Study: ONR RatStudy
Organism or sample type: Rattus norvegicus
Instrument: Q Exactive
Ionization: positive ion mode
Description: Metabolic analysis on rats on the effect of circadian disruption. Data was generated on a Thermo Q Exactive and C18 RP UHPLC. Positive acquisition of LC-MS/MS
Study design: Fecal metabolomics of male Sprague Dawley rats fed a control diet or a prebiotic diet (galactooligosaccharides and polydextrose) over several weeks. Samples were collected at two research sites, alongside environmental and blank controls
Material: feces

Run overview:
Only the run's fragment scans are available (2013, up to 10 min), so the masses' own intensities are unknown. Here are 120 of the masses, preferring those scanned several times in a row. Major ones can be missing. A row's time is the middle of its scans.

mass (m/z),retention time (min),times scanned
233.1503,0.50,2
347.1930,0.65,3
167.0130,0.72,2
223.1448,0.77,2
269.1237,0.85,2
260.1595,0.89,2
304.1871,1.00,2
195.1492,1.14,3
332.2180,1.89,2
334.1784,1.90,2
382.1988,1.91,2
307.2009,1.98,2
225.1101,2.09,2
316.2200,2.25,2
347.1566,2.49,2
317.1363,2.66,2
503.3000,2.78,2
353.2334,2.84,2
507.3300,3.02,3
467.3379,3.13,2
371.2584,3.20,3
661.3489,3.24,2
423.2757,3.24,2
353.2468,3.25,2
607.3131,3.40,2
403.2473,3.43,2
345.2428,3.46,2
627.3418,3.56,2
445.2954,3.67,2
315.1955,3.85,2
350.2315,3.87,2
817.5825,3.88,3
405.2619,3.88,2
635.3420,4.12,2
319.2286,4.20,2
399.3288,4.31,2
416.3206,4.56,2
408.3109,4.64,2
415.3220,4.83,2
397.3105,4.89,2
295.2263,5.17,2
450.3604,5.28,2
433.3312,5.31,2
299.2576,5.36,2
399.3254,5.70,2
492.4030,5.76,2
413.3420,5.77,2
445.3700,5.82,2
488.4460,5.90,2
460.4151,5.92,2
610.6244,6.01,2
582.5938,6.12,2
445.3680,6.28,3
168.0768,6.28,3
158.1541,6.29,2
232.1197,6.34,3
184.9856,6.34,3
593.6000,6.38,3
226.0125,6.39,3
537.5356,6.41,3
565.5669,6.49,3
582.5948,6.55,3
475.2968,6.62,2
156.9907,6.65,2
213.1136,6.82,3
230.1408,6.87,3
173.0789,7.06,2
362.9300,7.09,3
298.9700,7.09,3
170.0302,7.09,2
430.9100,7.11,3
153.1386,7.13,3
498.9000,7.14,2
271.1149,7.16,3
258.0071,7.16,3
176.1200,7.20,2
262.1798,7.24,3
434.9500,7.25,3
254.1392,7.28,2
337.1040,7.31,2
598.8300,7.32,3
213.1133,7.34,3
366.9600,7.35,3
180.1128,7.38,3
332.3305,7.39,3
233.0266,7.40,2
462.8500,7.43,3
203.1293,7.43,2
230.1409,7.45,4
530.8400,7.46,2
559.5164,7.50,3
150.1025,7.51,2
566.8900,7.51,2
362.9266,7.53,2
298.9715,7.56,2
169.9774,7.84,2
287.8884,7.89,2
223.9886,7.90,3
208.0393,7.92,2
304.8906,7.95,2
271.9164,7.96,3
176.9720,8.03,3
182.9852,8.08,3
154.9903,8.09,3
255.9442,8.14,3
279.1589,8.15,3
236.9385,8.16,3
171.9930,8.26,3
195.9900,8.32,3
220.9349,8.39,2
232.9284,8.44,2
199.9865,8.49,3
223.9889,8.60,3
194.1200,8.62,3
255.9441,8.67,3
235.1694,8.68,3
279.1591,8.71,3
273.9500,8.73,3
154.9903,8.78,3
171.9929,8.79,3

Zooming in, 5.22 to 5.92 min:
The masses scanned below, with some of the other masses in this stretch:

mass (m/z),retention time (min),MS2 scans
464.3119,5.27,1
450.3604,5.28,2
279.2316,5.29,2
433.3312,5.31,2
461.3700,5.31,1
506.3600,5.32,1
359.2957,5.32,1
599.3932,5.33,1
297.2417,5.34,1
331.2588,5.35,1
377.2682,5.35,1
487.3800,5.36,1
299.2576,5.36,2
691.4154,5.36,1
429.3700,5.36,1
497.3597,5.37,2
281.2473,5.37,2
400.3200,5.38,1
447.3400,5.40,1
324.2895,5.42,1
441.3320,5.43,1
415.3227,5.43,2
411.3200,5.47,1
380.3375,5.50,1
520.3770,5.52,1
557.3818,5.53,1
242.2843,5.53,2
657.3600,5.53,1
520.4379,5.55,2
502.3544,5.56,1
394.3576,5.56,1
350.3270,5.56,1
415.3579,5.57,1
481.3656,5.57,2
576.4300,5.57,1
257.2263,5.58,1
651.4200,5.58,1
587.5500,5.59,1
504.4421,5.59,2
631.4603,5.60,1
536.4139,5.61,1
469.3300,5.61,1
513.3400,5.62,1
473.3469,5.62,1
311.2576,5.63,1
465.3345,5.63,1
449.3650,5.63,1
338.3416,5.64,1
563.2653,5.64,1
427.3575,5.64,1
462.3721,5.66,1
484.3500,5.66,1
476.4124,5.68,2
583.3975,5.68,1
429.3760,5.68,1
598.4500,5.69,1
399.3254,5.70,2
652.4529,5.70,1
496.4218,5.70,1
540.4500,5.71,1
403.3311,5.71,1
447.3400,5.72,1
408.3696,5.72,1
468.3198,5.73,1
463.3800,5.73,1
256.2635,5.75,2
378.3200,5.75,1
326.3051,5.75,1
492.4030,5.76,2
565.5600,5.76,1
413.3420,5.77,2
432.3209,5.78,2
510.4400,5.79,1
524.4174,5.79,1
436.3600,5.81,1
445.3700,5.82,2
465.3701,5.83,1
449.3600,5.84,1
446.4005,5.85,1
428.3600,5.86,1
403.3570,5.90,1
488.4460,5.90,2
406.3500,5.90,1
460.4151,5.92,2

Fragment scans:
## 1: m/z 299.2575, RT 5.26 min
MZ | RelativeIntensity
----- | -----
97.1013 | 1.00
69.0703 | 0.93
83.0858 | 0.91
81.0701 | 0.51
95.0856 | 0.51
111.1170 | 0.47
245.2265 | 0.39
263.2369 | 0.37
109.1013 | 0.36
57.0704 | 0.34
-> Composition C18H35O3+; not identified further.
Peak assignments:
  57.0704 = C4H9+
  69.0703 = C5H9+
  81.0701 = C6H9+
  83.0858 = C6H11+
  95.0856 = C7H11+
  97.1013 = C7H13+
  109.1013 = C8H13+
  111.1170 = C8H15+
  245.2265 = C18H29+ (3 H2O lost)
  263.2369 = C18H31O+ (2 H2O lost)

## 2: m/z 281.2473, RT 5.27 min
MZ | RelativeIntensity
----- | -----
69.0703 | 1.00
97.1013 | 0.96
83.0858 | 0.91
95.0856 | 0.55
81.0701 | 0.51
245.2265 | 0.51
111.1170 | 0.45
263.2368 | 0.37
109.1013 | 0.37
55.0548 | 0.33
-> Composition C18H33O2+; not identified further.
Peak assignments:
  55.0548 = C4H7+
  69.0703 = C5H9+
  81.0701 = C6H9+
  83.0858 = C6H11+
  95.0856 = C7H11+
  97.1013 = C7H13+
  109.1013 = C8H13+
  111.1170 = C8H15+
  245.2265 = C18H29+ (2 H2O lost)
  263.2368 = C18H31O+ (H2O lost)

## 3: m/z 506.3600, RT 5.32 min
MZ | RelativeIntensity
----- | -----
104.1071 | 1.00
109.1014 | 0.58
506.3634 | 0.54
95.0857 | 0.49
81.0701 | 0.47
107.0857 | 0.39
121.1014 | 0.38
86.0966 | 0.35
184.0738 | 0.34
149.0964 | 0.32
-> Tentative composition C26H53NO6P+. This ion alone may not settle the call.
Peak assignments:
  81.0701 = C6H9+
  86.0966 = C5H12N+
  95.0857 = C7H11+
  104.1071 = C5H14NO+
  107.0857 = C8H11+
  109.1014 = C8H13+
  121.1014 = C9H13+
  149.0964 = C10H13O+
  184.0738 = C5H15NO4P+
  506.3634 = precursor

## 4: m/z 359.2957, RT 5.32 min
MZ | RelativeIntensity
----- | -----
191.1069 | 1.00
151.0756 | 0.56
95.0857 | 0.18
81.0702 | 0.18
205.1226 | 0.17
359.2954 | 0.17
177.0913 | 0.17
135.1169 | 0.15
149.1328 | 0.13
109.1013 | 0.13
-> Composition C24H39O2+; not identified further.
Peak assignments:
  81.0702 = C6H9+
  95.0857 = C7H11+
  109.1013 = C8H13+
  135.1169 = C10H15+
  149.1328 = C11H17+
  151.0756 = C9H11O2+
  177.0913 = C11H13O2+
  191.1069 = C12H15O2+
  205.1226 = C13H17O2+
  359.2954 = precursor

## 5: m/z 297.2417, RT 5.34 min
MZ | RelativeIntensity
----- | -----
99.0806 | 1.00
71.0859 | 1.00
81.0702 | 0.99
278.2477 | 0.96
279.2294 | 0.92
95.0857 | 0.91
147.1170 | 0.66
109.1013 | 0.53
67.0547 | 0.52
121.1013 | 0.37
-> Composition C18H33O3+; not identified further.
Peak assignments:
  67.0547 = C5H7+
  71.0859 = C5H11+
  81.0702 = C6H9+
  95.0857 = C7H11+
  99.0806 = C6H11O+
  109.1013 = C8H13+
  121.1013 = C9H13+
  147.1170 = C11H15+

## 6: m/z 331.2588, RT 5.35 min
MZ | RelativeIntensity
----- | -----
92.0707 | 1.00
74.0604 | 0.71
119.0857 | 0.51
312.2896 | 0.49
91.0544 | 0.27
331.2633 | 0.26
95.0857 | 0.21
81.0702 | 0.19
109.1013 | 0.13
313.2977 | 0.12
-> Small ions: 119.0857 C9H11+, 109.1013 C8H13+, 95.0857 C7H11+, 92.0707 C3H10NO2+, 91.0544 C7H7+, 81.0702 C6H9+, 74.0604 C3H8NO+. Possible markers: 91.0544 (benzyl or tropylium). Tentative formulas, best first: C17H35N2O4+ 0.32. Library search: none.

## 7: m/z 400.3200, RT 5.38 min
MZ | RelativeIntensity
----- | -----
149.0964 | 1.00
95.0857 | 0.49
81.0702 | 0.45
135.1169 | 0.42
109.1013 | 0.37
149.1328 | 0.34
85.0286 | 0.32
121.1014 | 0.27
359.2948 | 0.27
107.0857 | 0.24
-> Tentative composition C26H42NO2+.
Peak assignments:
  81.0702 = C6H9+
  85.0286 = C4H5O2+
  95.0857 = C7H11+
  107.0857 = C8H11+
  109.1013 = C8H13+
  121.1014 = C9H13+
  135.1169 = C10H15+
  149.0964 = C10H13O+
  149.1328 = C11H17+
  359.2948 = C24H39O2+ (C2H3N lost)

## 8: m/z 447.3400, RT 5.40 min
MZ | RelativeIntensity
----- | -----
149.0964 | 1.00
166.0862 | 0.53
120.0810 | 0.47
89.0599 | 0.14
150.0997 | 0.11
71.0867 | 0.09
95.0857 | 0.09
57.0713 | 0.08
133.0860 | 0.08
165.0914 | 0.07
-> Small ions: 149.0964 C10H13O+, 120.0810 C8H10N+, 95.0857 C7H11+, 89.0599 C4H9O2+. Possible markers: 120.0810 (phenylalanine immonium). Formula: undetermined. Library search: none.

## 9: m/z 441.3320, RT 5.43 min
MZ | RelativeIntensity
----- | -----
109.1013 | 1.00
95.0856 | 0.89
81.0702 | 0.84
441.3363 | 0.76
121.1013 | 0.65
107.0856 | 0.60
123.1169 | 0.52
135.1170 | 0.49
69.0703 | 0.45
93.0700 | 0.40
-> Tentative formulas, best first: C24H45N2O5+ 0.60. Under C24H45N2O5+: assigned product ions: 135.1170 C10H15+, 123.1169 C9H15+, 121.1013 C9H13+, 109.1013 C8H13+, 107.0856 C8H11+, 95.0856 C7H11+, 93.0700 C7H9+, 81.0702 C6H9+, 69.0703 C5H9+. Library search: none.

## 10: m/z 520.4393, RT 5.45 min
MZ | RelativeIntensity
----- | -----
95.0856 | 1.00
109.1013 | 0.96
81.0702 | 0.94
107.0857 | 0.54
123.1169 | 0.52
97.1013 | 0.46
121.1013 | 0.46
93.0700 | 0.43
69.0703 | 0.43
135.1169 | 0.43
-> Tentative composition C32H58NO4+. A better scan would help confirm this.
Peak assignments:
  69.0703 = C5H9+
  81.0702 = C6H9+
  93.0700 = C7H9+
  95.0856 = C7H11+
  97.1013 = C7H13+
  107.0857 = C8H11+
  109.1013 = C8H13+
  121.1013 = C9H13+
  123.1169 = C9H15+
  135.1169 = C10H15+

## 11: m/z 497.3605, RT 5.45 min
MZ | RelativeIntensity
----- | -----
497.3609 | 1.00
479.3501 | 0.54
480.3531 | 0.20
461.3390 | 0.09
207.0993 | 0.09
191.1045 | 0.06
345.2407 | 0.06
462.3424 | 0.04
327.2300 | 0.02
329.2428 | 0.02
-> Tentative composition C30H50NaO4+.
Ranked candidates for C30H50O4 [M+Na]+:
  0.09 CC(C)=CCCC(C)=CCCC(C)=CCCC=C(C)CCC=C(C)CCC=C(CO)C(O)(O)O
  0.08 CC(C)=CCCC(C)=CC(O)CC(C)=CCCC1(C)C(CCCO)C(=C(C)C=O)CCC1(C)O
  0.03 CC(C)=CCCC(C)=CC(OC1(O)CC2CCC1(C)C2(C)C)OC1(O)CC2CCC1(C)C2(C)C
  0.80 none of these
Peak assignments:
  191.1045 = C10H16NaO2+
  207.0993 = C10H16NaO3+
  327.2300 = C20H32NaO2+
  345.2407 = C20H34NaO3+
  479.3501 = C30H48NaO3+ (H2O lost)
  497.3609 = precursor

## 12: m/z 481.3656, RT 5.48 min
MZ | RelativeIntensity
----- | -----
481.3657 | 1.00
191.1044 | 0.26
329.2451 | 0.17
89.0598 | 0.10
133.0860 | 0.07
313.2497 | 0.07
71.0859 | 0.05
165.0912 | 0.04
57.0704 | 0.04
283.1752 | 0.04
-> C30H50NaO3+; most likely C30H50O3 as [M+Na]+. No structure assigned.
Peak assignments:
  57.0704 = C4H9+
  71.0859 = C5H11+
  165.0912 = C10H13O2+
  191.1044 = C10H16NaO2+
  313.2497 = C20H34NaO+
  329.2451 = C20H34NaO2+
  481.3657 = precursor

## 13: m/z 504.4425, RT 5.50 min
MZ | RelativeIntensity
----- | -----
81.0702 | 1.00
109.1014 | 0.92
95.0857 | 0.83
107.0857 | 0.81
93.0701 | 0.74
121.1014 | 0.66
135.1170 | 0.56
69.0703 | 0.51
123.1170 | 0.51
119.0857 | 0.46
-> C32H58NO3+; most likely C32H54O3 as [M+NH4]+. No structure assigned.
Peak assignments:
  69.0703 = C5H9+
  81.0702 = C6H9+
  93.0701 = C7H9+
  95.0857 = C7H11+
  107.0857 = C8H11+
  109.1014 = C8H13+
  119.0857 = C9H11+
  121.1014 = C9H13+
  123.1170 = C9H15+
  135.1170 = C10H15+

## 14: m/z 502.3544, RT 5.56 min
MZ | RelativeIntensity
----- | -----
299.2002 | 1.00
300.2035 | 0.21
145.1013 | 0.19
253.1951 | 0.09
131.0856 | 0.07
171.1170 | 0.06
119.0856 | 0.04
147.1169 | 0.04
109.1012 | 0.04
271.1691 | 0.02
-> Small ions: 171.1170 C13H15+, 145.1013 C11H13+, 131.0856 C10H11+. Formula: undetermined. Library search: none.

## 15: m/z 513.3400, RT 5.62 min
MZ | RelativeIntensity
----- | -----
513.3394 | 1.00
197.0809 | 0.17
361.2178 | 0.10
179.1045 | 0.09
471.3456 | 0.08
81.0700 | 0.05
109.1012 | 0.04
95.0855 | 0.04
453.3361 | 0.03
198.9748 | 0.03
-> Small ions: 109.1012 C8H13+, 95.0855 C7H11+, 81.0700 C6H9+. Formula: undetermined. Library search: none.

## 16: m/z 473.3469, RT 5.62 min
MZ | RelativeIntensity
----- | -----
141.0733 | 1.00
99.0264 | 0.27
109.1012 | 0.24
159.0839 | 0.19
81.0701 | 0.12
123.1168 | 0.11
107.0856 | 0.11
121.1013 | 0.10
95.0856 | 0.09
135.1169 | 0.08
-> Small ions: 135.1169 C10H15+, 123.1168 C9H15+, 121.1013 C9H13+, 109.1012 C8H13+, 107.0856 C8H11+, 95.0856 C7H11+, 81.0701 C6H9+. Formula: undetermined. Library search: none.

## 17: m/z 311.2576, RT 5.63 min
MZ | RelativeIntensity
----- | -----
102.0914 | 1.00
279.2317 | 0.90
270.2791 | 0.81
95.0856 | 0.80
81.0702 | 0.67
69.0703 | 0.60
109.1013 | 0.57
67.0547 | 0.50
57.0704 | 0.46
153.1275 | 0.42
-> Composition C19H35O3+; not identified further.
Peak assignments:
  57.0704 = C4H9+
  67.0547 = C5H7+
  69.0703 = C5H9+
  81.0702 = C6H9+
  95.0856 = C7H11+
  109.1013 = C8H13+
  153.1275 = C10H17O+
  279.2317 = C18H31O2+ (CH4O lost)

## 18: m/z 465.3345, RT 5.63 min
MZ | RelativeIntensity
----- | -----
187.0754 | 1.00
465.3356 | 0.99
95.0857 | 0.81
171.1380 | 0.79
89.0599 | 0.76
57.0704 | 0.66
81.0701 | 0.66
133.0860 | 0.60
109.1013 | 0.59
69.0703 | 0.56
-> Tentative composition C29H46NaO3+. This ion alone may not settle the call.
Peak assignments:
  57.0704 = C4H9+
  69.0703 = C5H9+
  81.0701 = C6H9+
  95.0857 = C7H11+
  109.1013 = C8H13+
  171.1380 = C10H19O2+
  187.0754 = C12H11O2+
  465.3356 = precursor

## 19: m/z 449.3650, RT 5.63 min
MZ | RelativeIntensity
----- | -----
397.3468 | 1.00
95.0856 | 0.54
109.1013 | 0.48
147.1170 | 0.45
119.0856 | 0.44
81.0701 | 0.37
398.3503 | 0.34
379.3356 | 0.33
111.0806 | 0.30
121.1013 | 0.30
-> Tentative composition C28H49O4+. This ion alone may not settle the call.
Peak assignments:
  81.0701 = C6H9+
  95.0856 = C7H11+
  109.1013 = C8H13+
  111.0806 = C7H11O+
  119.0856 = C9H11+
  121.1013 = C9H13+
  147.1170 = C11H15+

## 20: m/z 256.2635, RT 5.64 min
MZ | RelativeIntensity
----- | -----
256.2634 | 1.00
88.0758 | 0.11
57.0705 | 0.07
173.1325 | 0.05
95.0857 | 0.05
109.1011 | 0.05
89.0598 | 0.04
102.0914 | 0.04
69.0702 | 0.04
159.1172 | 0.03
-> [M+H]+ of C16H33NO; a weak lead is Palmitamide, CCCCCCCCCCCCCCCC(N)=O or something close to it.
Peak assignments:
  57.0705 = C4H9+
  69.0702 = C5H9+
  88.0758 = C4H10NO+
  95.0857 = C7H11+
  102.0914 = C5H12NO+
  109.1011 = C8H13+
  256.2634 = precursor

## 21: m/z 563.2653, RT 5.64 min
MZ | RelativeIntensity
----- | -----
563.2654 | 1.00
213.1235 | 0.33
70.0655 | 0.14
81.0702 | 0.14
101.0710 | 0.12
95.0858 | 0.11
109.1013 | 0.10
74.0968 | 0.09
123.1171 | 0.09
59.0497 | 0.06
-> Small ions: 123.1171 C9H15+, 109.1013 C8H13+, 101.0710 C4H9N2O+, 95.0858 C7H11+, 81.0702 C6H9+, 74.0968 C4H12N+, 70.0655 C4H8N+, 59.0497 C3H7O+. Possible markers: 70.0655 (proline immonium). Tentative formulas, best first: C21H43N2O15+ 0.11. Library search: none.

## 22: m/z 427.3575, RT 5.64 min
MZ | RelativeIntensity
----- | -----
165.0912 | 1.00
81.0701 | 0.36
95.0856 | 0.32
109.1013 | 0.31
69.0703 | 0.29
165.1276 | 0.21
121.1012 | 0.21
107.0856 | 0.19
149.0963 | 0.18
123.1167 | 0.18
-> Tentative composition C29H47O2+.
Ranked candidates for C29H46O2 [M+H]+:
  0.44 CC(C)=CCCC(C)=CCCC(C)CCCC1(C)CCc2c(C)c(O)c(C)c(C)c2O1
  0.56 none of these
Peak assignments:
  69.0703 = C5H9+
  81.0701 = C6H9+
  95.0856 = C7H11+
  107.0856 = C8H11+
  109.1013 = C8H13+
  121.1012 = C9H13+
  123.1167 = C9H15+
  149.0963 = C10H13O+
  165.0912 = C10H13O2+
  165.1276 = C11H17O+

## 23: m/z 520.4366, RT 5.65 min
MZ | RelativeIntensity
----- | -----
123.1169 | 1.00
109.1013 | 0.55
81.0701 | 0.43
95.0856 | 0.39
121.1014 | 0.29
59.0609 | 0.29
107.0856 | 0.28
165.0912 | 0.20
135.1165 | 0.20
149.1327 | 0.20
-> C32H58NO4+; most likely C32H54O4 as [M+NH4]+. No structure assigned.
Peak assignments:
  81.0701 = C6H9+
  95.0856 = C7H11+
  107.0856 = C8H11+
  109.1013 = C8H13+
  121.1014 = C9H13+
  123.1169 = C9H15+
  135.1165 = C10H15+
  149.1327 = C11H17+
  165.0912 = C10H13O2+

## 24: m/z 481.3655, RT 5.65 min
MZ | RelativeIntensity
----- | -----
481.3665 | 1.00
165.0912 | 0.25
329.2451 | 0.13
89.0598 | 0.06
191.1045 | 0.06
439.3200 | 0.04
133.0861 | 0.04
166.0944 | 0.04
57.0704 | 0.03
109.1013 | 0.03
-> C30H50NaO3+; most likely C30H50O3 as [M+Na]+. No structure assigned.
Peak assignments:
  57.0704 = C4H9+
  109.1013 = C8H13+
  165.0912 = C10H13O2+
  191.1045 = C10H16NaO2+
  329.2451 = C20H34NaO2+
  439.3200 = C27H44NaO3+ (C3H6 lost)
  481.3665 = precursor

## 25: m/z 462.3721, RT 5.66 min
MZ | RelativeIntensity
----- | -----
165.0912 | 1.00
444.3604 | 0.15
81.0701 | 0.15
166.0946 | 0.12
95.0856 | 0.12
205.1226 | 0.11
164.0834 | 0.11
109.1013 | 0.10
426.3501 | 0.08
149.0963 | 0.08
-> Neutral losses: H2O to 444.3604. Tentative formulas, best first: C25H53NO4P+ 0.88. Top candidate: [M+H]+ of C25H52NO4P. Under C25H53NO4P+: assigned product ions: 444.3604 C25H51NO3P+, 149.0963 C10H13O+, 109.1013 C8H13+, 95.0856 C7H11+, 81.0701 C6H9+. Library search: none.

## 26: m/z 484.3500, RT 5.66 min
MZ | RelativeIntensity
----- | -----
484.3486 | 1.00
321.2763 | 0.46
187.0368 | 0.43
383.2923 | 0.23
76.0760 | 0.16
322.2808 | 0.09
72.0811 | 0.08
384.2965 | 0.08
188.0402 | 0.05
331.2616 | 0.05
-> Small ions: 76.0760 C3H10NO+, 72.0811 C4H10N+. Formula: undetermined. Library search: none.

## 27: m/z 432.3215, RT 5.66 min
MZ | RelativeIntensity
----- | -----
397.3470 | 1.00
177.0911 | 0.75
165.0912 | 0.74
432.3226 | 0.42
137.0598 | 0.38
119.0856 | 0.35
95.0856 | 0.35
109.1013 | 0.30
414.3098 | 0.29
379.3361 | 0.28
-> Neutral losses: H2O to 414.3098. Small ions: 119.0856 C9H11+, 109.1013 C8H13+, 95.0856 C7H11+. Formula: undetermined. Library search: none.

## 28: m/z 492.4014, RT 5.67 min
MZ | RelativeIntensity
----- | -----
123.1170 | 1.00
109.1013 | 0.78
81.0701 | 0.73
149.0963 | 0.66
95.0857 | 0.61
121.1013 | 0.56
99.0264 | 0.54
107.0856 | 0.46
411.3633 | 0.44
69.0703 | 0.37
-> Small ions: 123.1170 C9H15+, 121.1013 C9H13+, 109.1013 C8H13+, 107.0856 C8H11+, 95.0857 C7H11+, 81.0701 C6H9+, 69.0703 C5H9+. Formula: undetermined. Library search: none.

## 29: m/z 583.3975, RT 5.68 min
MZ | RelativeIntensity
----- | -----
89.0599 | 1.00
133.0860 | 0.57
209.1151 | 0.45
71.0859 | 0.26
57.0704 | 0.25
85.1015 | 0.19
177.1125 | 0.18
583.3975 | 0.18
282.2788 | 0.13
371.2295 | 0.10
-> Tentative composition C34H56NaO6+.
Ranked candidates for C34H56O6 [M+Na]+:
  0.08 CC(CCC(=O)O)C1CCC2C3C(OC4CCCCO4)CC4CC(OC5CCCCO5)CCC4(C)C3CCC12C
  0.05 CC(CCC(=O)O)C1CCC2C3CCC4CC(OC5CCCCO5)(OC5CCCCO5)CCC4(C)C3CCC12C
  0.03 CC(CCC(=O)O)C1CCC2C3CCC4CC(OC5CCCCO5)CCC4(C)C3CC(OC3CCCCO3)C12C
  0.84 none of these
Peak assignments:
  57.0704 = C4H9+
  71.0859 = C5H11+
  85.1015 = C6H13+
  209.1151 = C10H18NaO3+
  583.3975 = precursor

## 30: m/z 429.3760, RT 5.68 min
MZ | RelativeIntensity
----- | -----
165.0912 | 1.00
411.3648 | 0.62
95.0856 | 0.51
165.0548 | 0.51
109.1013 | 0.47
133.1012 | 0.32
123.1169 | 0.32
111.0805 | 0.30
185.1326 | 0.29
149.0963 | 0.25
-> C29H49O2+; most likely C29H48O2 as [M+H]+. No structure assigned.
Peak assignments:
  95.0856 = C7H11+
  109.1013 = C8H13+
  111.0805 = C7H11O+
  123.1169 = C9H15+
  133.1012 = C10H13+
  149.0963 = C10H13O+
  165.0912 = C10H13O2+
  185.1326 = C14H17+
  411.3648 = C29H47O+ (H2O lost)

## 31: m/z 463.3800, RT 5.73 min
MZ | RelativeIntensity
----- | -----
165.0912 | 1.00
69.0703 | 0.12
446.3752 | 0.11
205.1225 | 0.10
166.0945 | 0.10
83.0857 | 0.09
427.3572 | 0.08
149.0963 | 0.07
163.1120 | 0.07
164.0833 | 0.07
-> [M+H]+ of C29H50O4; a weak lead is Cc1c(C)c2c(c(C)c1O)CCC(C)(CCCC(C)CCCC(C)(O)CCCC(C)(C)O)O2 or something close to it. Class: Prenol lipids.
Ranked candidates for C29H50O4 [M+H]+:
  0.15 Cc1c(C)c2c(c(C)c1O)CCC(C)(CCCC(C)CCCC(C)(O)CCCC(C)(C)O)O2
  0.05 Cc1c(C)c2c(c(C)c1O)CCC(C)(CCCC(C)CC(O)CC(C)CCCC(C)(C)O)O2
  0.80 none of these
Peak assignments:
  69.0703 = C5H9+
  83.0857 = C6H11+
  149.0963 = C10H13O+
  163.1120 = C11H15O+
  165.0912 = C10H13O2+
  205.1225 = C13H17O2+
  427.3572 = C29H47O2+ (2 H2O lost)
  446.3752 = C29H50O3+•

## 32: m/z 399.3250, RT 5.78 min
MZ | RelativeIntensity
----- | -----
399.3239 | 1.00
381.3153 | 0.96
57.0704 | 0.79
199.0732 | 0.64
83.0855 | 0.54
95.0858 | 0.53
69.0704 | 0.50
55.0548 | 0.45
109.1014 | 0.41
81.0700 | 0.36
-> Tentative composition C27H43O2+. Class: Steroids and steroid derivatives.
Ranked candidates:
  0.10 CC(C)CCCC(C)C1CCC2C3CC(=O)C4CC(=O)C=CC4(C)C3CCC12C as [M+H]+
  0.05 CC(C)CCCC(C)C1CCC2C3=CC=C4CC(O)C5OC5C4(C)C3CCC21C as [M+H]+
  0.04 C=C1CCC(O)C(O)C1=CC=C1CCCC2(C)C1CCC2C(C)CCCC(C)(C)O as [M+H-H2O]+
  0.81 none of these
Peak assignments:
  55.0548 = C4H7+
  57.0704 = C4H9+
  69.0704 = C5H9+
  81.0700 = C6H9+
  83.0855 = C6H11+
  95.0858 = C7H11+
  109.1014 = C8H13+
  381.3153 = C27H41O+ (H2O lost)
  399.3239 = precursor

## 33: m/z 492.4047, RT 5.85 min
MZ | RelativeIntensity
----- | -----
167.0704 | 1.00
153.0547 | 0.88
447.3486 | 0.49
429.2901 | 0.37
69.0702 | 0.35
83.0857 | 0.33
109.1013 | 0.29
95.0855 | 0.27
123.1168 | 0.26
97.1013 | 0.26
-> Tentative composition C30H54NO4+.
Ranked candidates for C30H50O4 [M+NH4]+:
  0.05 CC(=O)OC1CCC2(C)C(CCC3C4CCC(C(C)CCC(C)C(C)C)C4(C)CC(=O)C32O)C1
  0.05 CCOC(=O)OC1CCC2(C)C3CCC4(C)C(C(C)CCCC(C)C)CCC4C3CC3OC32C1
  0.90 none of these
Peak assignments:
  69.0702 = C5H9+
  83.0857 = C6H11+
  95.0855 = C7H11+
  97.1013 = C7H13+
  109.1013 = C8H13+
  123.1168 = C9H15+
  153.0547 = C8H9O3+
  167.0704 = C9H11O3+
  447.3486 = C28H47O4+ (C2H7N lost)

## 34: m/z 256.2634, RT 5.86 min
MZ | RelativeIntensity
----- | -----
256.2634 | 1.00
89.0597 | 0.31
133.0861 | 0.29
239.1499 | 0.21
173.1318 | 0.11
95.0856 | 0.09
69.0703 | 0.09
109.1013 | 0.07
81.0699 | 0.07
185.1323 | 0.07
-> Tentative composition C16H34NO+. A better scan would help confirm this.

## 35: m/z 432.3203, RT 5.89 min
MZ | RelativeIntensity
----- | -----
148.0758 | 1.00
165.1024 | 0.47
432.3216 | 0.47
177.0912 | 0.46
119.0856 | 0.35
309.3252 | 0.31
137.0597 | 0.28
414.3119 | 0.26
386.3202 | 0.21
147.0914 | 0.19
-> Tentative formulas, best first: C25H42N3O3+ 0.55. Top candidate: [M+H]+ of C25H41N3O3. Under C25H42N3O3+: peaks explained: 414.3119 C25H40N3O2+, 177.0912 C11H13O2+, 165.1024 C9H13N2O+, 148.0758 C9H10NO+, 147.0914 C9H11N2+, 137.0597 C8H9O2+, 119.0856 C9H11+. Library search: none.

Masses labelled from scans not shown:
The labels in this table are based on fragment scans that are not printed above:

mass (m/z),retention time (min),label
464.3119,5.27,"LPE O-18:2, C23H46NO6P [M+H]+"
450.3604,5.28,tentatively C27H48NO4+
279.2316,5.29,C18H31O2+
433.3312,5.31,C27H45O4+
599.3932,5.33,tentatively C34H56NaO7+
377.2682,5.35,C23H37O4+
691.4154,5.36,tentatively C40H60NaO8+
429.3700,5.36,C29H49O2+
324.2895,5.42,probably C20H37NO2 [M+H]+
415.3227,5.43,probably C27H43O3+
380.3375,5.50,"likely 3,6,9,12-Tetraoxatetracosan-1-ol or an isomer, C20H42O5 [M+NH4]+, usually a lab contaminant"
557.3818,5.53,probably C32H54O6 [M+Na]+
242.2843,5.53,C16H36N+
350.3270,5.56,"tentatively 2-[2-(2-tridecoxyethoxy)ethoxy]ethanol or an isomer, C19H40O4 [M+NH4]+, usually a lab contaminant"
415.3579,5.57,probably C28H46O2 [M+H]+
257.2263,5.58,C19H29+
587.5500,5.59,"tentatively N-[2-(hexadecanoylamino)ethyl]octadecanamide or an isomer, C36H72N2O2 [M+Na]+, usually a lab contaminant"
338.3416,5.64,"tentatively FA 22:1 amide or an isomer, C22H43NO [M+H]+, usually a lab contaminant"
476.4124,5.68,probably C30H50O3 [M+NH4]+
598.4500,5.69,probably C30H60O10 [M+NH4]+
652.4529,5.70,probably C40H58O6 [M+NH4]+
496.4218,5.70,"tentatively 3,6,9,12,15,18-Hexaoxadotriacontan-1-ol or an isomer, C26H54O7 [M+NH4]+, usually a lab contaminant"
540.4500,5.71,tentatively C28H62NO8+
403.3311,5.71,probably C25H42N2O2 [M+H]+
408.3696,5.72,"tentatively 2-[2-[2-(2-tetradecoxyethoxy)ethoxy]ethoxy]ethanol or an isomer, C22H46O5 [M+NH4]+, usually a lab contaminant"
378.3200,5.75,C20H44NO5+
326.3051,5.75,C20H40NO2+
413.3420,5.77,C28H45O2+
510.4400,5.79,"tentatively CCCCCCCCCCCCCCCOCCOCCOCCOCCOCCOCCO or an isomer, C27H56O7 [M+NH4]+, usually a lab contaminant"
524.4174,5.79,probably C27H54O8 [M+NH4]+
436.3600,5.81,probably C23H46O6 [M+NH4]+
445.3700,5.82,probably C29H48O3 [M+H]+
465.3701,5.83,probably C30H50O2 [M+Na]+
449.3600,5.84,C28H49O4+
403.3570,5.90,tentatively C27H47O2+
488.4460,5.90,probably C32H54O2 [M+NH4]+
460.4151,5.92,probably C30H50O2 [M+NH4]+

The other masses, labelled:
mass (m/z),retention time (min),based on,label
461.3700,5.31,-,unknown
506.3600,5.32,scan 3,tentatively C26H53NO6P+
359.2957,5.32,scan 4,C24H39O2+
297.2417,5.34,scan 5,C18H33O3+
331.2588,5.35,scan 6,unknown
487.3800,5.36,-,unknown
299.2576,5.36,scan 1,C18H35O3+
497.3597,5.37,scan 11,tentatively C30H50NaO4+
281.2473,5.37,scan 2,C18H33O2+
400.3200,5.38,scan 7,tentatively C26H42NO2+
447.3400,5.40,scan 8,unknown
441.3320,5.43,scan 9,unknown
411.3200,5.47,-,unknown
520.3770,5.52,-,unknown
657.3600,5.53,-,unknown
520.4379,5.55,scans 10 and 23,probably C32H54O4 [M+NH4]+
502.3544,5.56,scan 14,unknown
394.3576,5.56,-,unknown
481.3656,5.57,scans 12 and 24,probably C30H50O3 [M+Na]+
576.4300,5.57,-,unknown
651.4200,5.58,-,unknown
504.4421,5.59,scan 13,probably C32H54O3 [M+NH4]+
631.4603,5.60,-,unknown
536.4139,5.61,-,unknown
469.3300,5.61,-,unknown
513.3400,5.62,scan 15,unknown
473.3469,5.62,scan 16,unknown
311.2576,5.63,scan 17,C19H35O3+
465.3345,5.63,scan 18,tentatively C29H46NaO3+
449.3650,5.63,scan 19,tentatively C28H49O4+
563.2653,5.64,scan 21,unknown
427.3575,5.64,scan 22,tentatively C29H47O2+
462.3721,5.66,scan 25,unknown
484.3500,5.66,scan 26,unknown
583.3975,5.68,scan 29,tentatively C34H56NaO6+
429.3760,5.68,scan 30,probably C29H48O2 [M+H]+
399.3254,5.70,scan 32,tentatively C27H43O2+
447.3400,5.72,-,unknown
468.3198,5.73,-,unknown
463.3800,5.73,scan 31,"tentatively Cc1c(C)c2c(c(C)c1O)CCC(C)(CCCC(C)CCCC(C)(O)CCCC(C)(C)O)O2 or an isomer, C29H50O4 [M+H]+"
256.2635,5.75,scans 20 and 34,"tentatively Palmitamide or an isomer, C16H33NO [M+H]+, usually a lab contaminant"
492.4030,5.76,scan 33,tentatively C30H54NO4+
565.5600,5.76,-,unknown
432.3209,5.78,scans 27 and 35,unknown
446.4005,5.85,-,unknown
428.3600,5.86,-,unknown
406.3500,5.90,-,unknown